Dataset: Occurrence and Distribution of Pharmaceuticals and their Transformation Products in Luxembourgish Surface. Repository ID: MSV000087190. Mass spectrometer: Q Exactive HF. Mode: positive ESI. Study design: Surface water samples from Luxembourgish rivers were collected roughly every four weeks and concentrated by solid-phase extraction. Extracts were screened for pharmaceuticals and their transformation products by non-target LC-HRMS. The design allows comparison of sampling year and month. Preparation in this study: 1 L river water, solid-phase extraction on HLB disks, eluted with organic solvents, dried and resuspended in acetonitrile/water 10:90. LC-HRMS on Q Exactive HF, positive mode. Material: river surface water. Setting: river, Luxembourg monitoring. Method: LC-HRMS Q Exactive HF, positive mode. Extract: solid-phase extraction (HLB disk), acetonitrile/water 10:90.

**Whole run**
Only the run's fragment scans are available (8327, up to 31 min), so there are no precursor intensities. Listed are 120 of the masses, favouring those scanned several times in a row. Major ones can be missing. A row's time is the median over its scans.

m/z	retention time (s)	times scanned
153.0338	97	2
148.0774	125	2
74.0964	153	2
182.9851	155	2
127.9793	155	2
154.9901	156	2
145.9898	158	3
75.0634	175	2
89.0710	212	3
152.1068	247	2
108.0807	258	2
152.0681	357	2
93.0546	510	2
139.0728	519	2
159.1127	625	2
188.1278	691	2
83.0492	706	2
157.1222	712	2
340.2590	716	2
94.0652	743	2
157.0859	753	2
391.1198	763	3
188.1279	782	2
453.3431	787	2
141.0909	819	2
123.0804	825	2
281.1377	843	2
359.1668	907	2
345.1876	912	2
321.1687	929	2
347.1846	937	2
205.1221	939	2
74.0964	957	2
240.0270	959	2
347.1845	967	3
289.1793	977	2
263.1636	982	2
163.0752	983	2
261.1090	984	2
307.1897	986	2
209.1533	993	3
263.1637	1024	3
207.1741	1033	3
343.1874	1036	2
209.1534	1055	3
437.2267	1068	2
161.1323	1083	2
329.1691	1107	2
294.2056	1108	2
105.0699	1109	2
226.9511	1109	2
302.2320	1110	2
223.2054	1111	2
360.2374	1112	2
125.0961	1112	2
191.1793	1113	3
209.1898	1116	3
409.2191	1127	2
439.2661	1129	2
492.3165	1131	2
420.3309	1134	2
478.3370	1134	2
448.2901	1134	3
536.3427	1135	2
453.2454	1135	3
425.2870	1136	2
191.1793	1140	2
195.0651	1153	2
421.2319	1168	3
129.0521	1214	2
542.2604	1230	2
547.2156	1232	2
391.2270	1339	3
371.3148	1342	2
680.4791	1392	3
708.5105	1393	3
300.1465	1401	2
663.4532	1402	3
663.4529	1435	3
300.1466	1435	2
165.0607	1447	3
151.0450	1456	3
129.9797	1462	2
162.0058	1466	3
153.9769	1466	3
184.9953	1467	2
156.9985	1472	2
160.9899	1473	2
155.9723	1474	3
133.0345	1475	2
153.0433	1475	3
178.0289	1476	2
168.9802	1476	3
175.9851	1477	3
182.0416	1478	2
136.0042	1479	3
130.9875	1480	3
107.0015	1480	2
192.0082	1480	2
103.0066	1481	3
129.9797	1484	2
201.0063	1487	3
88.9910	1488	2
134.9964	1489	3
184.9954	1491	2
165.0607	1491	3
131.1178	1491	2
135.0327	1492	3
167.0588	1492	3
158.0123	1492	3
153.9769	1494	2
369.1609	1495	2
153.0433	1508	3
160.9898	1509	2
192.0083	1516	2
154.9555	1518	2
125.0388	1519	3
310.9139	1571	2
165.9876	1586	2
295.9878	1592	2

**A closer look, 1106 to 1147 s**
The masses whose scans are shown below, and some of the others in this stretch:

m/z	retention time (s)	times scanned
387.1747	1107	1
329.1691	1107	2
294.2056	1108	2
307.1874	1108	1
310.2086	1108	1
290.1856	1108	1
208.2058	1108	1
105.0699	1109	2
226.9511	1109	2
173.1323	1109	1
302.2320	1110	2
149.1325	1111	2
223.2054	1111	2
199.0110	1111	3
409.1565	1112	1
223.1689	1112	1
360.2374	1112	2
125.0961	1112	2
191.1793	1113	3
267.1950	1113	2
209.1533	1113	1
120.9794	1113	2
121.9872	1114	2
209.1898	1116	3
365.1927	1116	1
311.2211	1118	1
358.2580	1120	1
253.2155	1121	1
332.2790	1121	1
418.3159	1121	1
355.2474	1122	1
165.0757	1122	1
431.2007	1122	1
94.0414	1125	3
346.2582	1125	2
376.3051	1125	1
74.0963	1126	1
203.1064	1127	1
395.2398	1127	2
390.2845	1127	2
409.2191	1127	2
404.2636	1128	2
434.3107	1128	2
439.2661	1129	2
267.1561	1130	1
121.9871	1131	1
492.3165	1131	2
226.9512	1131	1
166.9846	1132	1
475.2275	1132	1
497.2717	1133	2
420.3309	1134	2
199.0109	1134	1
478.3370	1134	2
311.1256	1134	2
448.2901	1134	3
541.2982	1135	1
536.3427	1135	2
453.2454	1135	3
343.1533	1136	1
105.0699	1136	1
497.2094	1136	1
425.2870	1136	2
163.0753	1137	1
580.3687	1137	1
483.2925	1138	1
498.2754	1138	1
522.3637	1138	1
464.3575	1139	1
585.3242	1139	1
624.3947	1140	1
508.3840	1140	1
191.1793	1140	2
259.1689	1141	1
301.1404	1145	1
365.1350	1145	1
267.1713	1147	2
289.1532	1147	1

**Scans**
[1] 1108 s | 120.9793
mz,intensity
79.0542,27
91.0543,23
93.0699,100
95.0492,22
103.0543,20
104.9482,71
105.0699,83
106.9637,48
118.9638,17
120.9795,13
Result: Likely nickel adduct ion: NiC2H7O2+.

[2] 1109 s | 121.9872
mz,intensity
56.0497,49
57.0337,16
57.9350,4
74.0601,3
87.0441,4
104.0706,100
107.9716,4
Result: Reads as inorganic or metal-containing ion. A better scan would help confirm this.

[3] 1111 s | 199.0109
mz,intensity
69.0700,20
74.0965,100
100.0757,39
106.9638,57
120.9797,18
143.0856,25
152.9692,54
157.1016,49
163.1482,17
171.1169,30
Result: Likely nickel adduct ion: NiC4H13O5+.

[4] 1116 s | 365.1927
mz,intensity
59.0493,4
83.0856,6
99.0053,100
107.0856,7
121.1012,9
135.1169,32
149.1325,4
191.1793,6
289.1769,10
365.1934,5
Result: C18H30NaO6+; most likely C18H30O6 as [M+Na]+. No structure assigned.

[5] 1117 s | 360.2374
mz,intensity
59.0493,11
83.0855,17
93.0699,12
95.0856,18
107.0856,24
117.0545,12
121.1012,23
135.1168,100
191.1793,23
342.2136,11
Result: Comes out with scan 4, and the two masses fit one molecule, C18H30O6, as [M+Na]+ there and [M+NH4]+ here. That would make the ion C18H34NO6+.

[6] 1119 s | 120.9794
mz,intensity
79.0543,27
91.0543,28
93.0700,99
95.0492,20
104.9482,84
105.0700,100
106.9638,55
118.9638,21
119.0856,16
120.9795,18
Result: Likely nickel adduct ion: NiC2H7O2+.

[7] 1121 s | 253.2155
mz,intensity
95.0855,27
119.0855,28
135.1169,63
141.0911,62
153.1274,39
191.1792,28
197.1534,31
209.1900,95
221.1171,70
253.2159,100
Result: Fragment formulas: 209.1900 C14H25O+, 153.1274 C10H17O+, 141.0911 C8H13O2+, 135.1169 C10H15+. Ion formula C16H29O2+; adduct and structure open.

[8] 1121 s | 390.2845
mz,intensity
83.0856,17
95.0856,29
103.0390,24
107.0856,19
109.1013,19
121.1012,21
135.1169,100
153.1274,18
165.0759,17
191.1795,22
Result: C20H40NO6+; most likely C20H36O6 as [M+NH4]+. No structure assigned.

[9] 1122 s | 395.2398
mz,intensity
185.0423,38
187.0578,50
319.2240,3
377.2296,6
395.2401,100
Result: Elutes with scan 8, and together they fit one molecule, C20H36O6, as [M+NH4]+ there and [M+Na]+ here. The ion is then C20H36NaO6+.

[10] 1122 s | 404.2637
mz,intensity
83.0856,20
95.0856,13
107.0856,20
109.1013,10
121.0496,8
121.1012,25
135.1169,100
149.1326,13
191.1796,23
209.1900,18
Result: Fragment formulas: 191.1796 C14H23+, 135.1169 C10H15+, 121.1012 C9H13+, 107.0856 C8H11+. C20H38NO7+; most likely C20H34O7 as [M+NH4]+. No structure assigned.

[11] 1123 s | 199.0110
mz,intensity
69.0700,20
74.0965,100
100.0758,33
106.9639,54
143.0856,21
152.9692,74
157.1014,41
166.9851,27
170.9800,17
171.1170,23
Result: Likely nickel adduct ion: NiC4H13O5+.

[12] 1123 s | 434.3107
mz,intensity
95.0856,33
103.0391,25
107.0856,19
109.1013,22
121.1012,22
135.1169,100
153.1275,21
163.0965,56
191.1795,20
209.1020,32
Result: C22H44NO7+; most likely C22H40O7 as [M+NH4]+. No structure assigned.

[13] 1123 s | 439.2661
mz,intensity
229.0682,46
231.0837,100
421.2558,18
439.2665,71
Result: Comes out with scan 12, and the two masses fit one molecule, C22H40O7, as [M+NH4]+ there and [M+Na]+ here. That would make the ion C22H40NaO7+.

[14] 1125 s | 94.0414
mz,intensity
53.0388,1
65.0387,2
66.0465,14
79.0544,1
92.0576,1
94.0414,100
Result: Losses from the precursor: CO to 66.0465. Fragments with one fitting formula: 65.0387 C5H5+, 53.0388 C4H5+.

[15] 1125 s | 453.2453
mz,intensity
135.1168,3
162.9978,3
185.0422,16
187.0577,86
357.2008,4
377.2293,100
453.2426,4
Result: C22H38NaO8+; most likely C22H38O8 as [M+Na]+. No structure assigned. Another ion of the same compound would help confirm this.

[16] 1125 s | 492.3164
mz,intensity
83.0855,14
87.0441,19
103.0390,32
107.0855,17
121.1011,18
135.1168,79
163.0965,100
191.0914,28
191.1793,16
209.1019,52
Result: Formula candidates: C24H46NO9+ 0.81. Top candidate: [M+NH4]+ of C24H42O9. Under C24H46NO9+: peaks explained: 209.1019 C8H17O6+, 163.0965 C7H15O4+, 135.1168 C10H15+.

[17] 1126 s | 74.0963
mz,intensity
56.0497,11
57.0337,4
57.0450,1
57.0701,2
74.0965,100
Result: Losses from the precursor: NH3 to 57.0701. Best ion formula, uncertain: C4H12N+.

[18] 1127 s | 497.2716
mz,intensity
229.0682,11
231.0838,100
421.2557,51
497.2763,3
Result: No confident match or formula.

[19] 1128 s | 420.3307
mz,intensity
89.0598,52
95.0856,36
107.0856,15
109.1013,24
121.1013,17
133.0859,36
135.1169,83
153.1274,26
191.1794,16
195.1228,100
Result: Fragment formulas: 195.1228 C8H19O5+, 135.1169 C10H15+. C22H46NO6+; most likely C22H42O6 as [M+NH4]+. No structure assigned.

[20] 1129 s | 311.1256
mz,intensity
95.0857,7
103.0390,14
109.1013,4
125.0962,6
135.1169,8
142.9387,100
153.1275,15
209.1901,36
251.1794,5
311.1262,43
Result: Best ion formula, uncertain: C17H20NaO4+. May be an in-source fragment. Much of the strong signal is not assigned to this ion.

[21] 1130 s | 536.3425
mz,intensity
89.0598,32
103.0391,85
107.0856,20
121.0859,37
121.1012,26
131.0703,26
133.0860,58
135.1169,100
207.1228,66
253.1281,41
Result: Best ion formula, uncertain: C26H50NO10+.

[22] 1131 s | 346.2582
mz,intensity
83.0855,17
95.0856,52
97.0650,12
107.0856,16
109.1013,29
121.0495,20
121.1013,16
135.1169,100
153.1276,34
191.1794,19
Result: Peaks explained: 135.1169 C10H15+, 95.0856 C7H11+. C18H36NO5+; most likely C18H32O5 as [M+NH4]+. No structure assigned.

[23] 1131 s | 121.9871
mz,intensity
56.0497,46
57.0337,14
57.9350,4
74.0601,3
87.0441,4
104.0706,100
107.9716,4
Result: Reads as inorganic or metal-containing ion. A better scan would help confirm this.

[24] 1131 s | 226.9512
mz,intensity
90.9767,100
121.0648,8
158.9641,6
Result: Reads as salt cluster ion.

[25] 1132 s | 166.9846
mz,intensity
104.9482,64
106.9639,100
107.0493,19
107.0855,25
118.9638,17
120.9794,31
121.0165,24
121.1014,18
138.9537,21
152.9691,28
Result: Reads as inorganic or metal-containing ion.

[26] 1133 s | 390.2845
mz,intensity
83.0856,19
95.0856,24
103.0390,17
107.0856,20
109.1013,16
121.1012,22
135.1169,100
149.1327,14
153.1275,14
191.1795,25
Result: C20H40NO6+; most likely C20H36O6 as [M+NH4]+. No structure assigned.

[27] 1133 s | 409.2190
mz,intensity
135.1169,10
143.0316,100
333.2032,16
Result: Comes out with scan 10, and the two masses fit one molecule, C20H34O7, as [M+NH4]+ there and [M+Na]+ here. The ion is then C20H34NaO7+.

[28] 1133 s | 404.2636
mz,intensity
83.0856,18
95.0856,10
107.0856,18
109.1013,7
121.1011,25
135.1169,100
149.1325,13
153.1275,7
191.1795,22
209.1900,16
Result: C20H38NO7+; most likely C20H34O7 as [M+NH4]+. No structure assigned.

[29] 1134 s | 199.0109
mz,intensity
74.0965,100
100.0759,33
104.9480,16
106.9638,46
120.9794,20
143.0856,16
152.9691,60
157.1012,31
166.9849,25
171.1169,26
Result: Likely nickel adduct ion: NiC4H13O5+.

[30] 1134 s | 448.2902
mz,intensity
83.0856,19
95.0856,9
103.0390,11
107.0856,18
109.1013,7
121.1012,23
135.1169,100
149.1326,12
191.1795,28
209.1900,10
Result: Comes out with scan 15, and together they fit one molecule, C22H38O8, as [M+Na]+ there and [M+NH4]+ here. So this ion is probably C22H42NO8+.

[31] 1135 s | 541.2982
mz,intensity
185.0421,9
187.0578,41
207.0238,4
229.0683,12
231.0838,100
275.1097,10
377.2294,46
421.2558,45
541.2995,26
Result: C26H46NaO10+; most likely C26H46O10 as [M+Na]+. No structure assigned. Another ion of the same compound would help confirm this.

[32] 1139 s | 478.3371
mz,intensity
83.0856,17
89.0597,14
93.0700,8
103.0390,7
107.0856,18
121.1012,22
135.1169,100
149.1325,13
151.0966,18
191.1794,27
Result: C24H48NO8+; most likely C24H44O8 as [M+NH4]+. No structure assigned.

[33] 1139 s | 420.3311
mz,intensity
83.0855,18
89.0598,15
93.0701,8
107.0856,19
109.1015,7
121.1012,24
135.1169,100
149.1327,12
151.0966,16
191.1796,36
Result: Fragments: 191.1796 C14H23+, 135.1169 C10H15+, 121.1012 C9H13+. C22H46NO6+; most likely C22H42O6 as [M+NH4]+. No structure assigned.

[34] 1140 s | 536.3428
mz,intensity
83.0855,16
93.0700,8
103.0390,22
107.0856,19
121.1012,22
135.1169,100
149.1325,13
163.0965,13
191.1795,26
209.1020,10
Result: Elutes with scan 31, and the two masses fit one molecule, C26H46O10, as [M+Na]+ there and [M+NH4]+ here. That would make the ion C26H50NO10+.

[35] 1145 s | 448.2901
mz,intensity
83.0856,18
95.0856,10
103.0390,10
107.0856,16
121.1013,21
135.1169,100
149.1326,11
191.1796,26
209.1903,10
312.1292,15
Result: This mass peaks at the same time as that of scan 15, and the two masses fit one molecule, C22H38O8, as [M+Na]+ there and [M+NH4]+ here. That would make the ion C22H42NO8+.

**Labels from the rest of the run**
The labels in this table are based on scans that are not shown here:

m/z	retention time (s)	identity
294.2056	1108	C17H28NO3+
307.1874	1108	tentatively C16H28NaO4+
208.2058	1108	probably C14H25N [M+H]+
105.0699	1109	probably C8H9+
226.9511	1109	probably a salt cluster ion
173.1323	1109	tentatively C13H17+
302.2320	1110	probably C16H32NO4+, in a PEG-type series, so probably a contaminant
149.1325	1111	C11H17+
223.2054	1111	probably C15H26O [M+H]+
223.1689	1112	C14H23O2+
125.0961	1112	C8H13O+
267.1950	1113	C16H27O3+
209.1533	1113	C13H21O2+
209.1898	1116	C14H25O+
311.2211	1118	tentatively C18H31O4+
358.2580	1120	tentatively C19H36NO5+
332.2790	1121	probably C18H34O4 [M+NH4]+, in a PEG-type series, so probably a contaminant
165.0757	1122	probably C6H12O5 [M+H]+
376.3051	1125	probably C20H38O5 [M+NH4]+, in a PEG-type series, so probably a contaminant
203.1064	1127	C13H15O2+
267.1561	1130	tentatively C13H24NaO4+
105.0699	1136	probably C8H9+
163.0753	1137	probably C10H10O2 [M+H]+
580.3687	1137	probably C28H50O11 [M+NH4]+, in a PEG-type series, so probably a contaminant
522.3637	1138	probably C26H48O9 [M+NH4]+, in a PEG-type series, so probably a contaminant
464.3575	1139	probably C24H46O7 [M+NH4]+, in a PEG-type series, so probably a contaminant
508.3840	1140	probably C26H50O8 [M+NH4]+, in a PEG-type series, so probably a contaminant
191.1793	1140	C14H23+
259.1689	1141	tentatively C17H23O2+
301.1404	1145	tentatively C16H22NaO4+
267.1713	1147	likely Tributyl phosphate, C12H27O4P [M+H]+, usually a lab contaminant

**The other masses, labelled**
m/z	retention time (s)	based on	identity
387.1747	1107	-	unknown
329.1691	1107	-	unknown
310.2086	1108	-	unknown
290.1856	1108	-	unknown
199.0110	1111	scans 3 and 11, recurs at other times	probably a nickel adduct ion (perhaps background, or a peak's tail)
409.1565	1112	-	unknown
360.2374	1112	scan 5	probably C18H30O6 [M+NH4]+, in a PEG-type series, so probably a contaminant
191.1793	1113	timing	probably [M+H-NH3]+ of the molecule that gives 208.2058 (C14H25N)
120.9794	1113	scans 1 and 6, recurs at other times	probably a nickel adduct ion (perhaps background, or a peak's tail)
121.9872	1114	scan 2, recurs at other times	probably an inorganic or metal-containing ion (perhaps background, or a peak's tail)
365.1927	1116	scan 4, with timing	probably [M+Na]+ of the molecule that gives 360.2374 (C18H30O6), in a PEG-type series, so probably a contaminant
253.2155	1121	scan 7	C16H29O2+
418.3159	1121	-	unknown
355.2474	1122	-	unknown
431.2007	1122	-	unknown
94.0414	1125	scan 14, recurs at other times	unknown (perhaps background, or a peak's tail)
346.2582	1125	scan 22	probably C18H32O5 [M+NH4]+, in a PEG-type series, so probably a contaminant
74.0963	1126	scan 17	tentatively C4H12N+
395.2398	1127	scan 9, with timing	probably [M+Na]+ of the molecule that gives 390.2845 (C20H36O6), in a PEG-type series, so probably a contaminant
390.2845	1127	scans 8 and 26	probably C20H36O6 [M+NH4]+, in a PEG-type series, so probably a contaminant
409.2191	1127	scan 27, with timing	probably [M+Na]+ of the molecule that gives 404.2636 (C20H34O7), in a PEG-type series, so probably a contaminant
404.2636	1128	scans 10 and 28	probably C20H34O7 [M+NH4]+, in a PEG-type series, so probably a contaminant
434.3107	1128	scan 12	probably C22H40O7 [M+NH4]+, in a PEG-type series, so probably a contaminant
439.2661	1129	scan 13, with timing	probably [M+Na]+ of the molecule that gives 434.3107 (C22H40O7), in a PEG-type series, so probably a contaminant
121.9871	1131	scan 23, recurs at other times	probably an inorganic or metal-containing ion (perhaps background, or a peak's tail)
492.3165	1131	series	likely a PEG-type polymer or detergent, in a series 44.026 Da apart in neutral mass
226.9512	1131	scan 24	probably a salt cluster ion
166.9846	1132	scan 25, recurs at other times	probably an inorganic or metal-containing ion (perhaps background, or a peak's tail)
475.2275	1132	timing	probably [M+2Na-H]+ of the molecule that gives 448.2901 (C22H38O8), in a PEG-type series, so probably a contaminant
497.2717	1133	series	likely a PEG-type polymer or detergent, in a series 44.026 Da apart in neutral mass
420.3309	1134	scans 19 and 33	probably C22H42O6 [M+NH4]+, in a PEG-type series, so probably a contaminant
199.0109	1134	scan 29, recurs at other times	probably a nickel adduct ion (perhaps background, or a peak's tail)
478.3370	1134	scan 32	probably C24H44O8 [M+NH4]+, in a PEG-type series, so probably a contaminant
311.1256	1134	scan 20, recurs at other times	tentatively C17H20NaO4+ (the spectrum may be mixed) (perhaps background, or a peak's tail)
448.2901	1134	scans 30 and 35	probably C22H38O8 [M+NH4]+, in a PEG-type series, so probably a contaminant
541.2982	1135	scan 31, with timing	probably [M+Na]+ of the molecule that gives 536.3427 (C26H46O10), in a PEG-type series, so probably a contaminant
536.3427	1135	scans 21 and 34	probably C26H46O10 [M+NH4]+, in a PEG-type series, so probably a contaminant
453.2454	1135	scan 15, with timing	probably [M+Na]+ of the molecule that gives 448.2901 (C22H38O8), in a PEG-type series, so probably a contaminant
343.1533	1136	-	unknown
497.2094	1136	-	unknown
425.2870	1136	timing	probably [M+Na]+ of the molecule that gives 420.3309 (C22H42O6), in a PEG-type series, so probably a contaminant
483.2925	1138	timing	probably [M+Na]+ of the molecule that gives 478.3370 (C24H44O8), in a PEG-type series, so probably a contaminant
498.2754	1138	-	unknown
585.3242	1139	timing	probably [M+Na]+ of the molecule that gives 580.3687 (C28H50O11), in a PEG-type series, so probably a contaminant
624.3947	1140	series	likely a PEG-type polymer or detergent, in a series 44.026 Da apart in neutral mass
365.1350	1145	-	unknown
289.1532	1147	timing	probably [M+Na]+ of the molecule that gives 267.1713 (likely Tributyl phosphate), usually a lab contaminant

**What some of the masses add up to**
- At 1108 s, 2 masses probably come from one molecule, C14H25N: 208.2058 [M+H]+ and 191.1793 [M+H-NH3]+.
- At 1112 s, 2 masses probably come from one molecule, C18H30O6, in a PEG-type series, so probably a contaminant: 360.2374 [M+NH4]+ and 365.1927 [M+Na]+.
- At 1127 s, 2 masses probably come from one molecule, C20H36O6, in a PEG-type series, so probably a contaminant: 390.2845 [M+NH4]+ and 395.2398 [M+Na]+.
- At 1128 s, 2 masses probably come from one molecule, C20H34O7, in a PEG-type series, so probably a contaminant: 404.2636 [M+NH4]+ and 409.2191 [M+Na]+.
- At 1128 s, 2 masses probably come from one molecule, C22H40O7, in a PEG-type series, so probably a contaminant: 434.3107 [M+NH4]+ and 439.2661 [M+Na]+.
- At 1134 s, 2 masses probably come from one molecule, C22H42O6, in a PEG-type series, so probably a contaminant: 420.3309 [M+NH4]+ and 425.2870 [M+Na]+.
- At 1134 s, 2 masses probably come from one molecule, C24H44O8, in a PEG-type series, so probably a contaminant: 478.3370 [M+NH4]+ and 483.2925 [M+Na]+.
- At 1134 s, 3 masses probably come from one molecule, C22H38O8, in a PEG-type series, so probably a contaminant: 448.2901 [M+NH4]+, 453.2454 [M+Na]+ and 475.2275 [M+2Na-H]+.
- At 1135 s, 2 masses probably come from one molecule, C26H46O10, in a PEG-type series, so probably a contaminant: 536.3427 [M+NH4]+ and 541.2982 [M+Na]+.
- At 1137 s, 2 masses probably come from one molecule, C28H50O11, in a PEG-type series, so probably a contaminant: 580.3687 [M+NH4]+ and 585.3242 [M+Na]+.
- At 1147 s, 2 masses probably come from one molecule, likely Tributyl phosphate (C12H27O4P), usually a lab contaminant: 267.1713 [M+H]+ and 289.1532 [M+Na]+.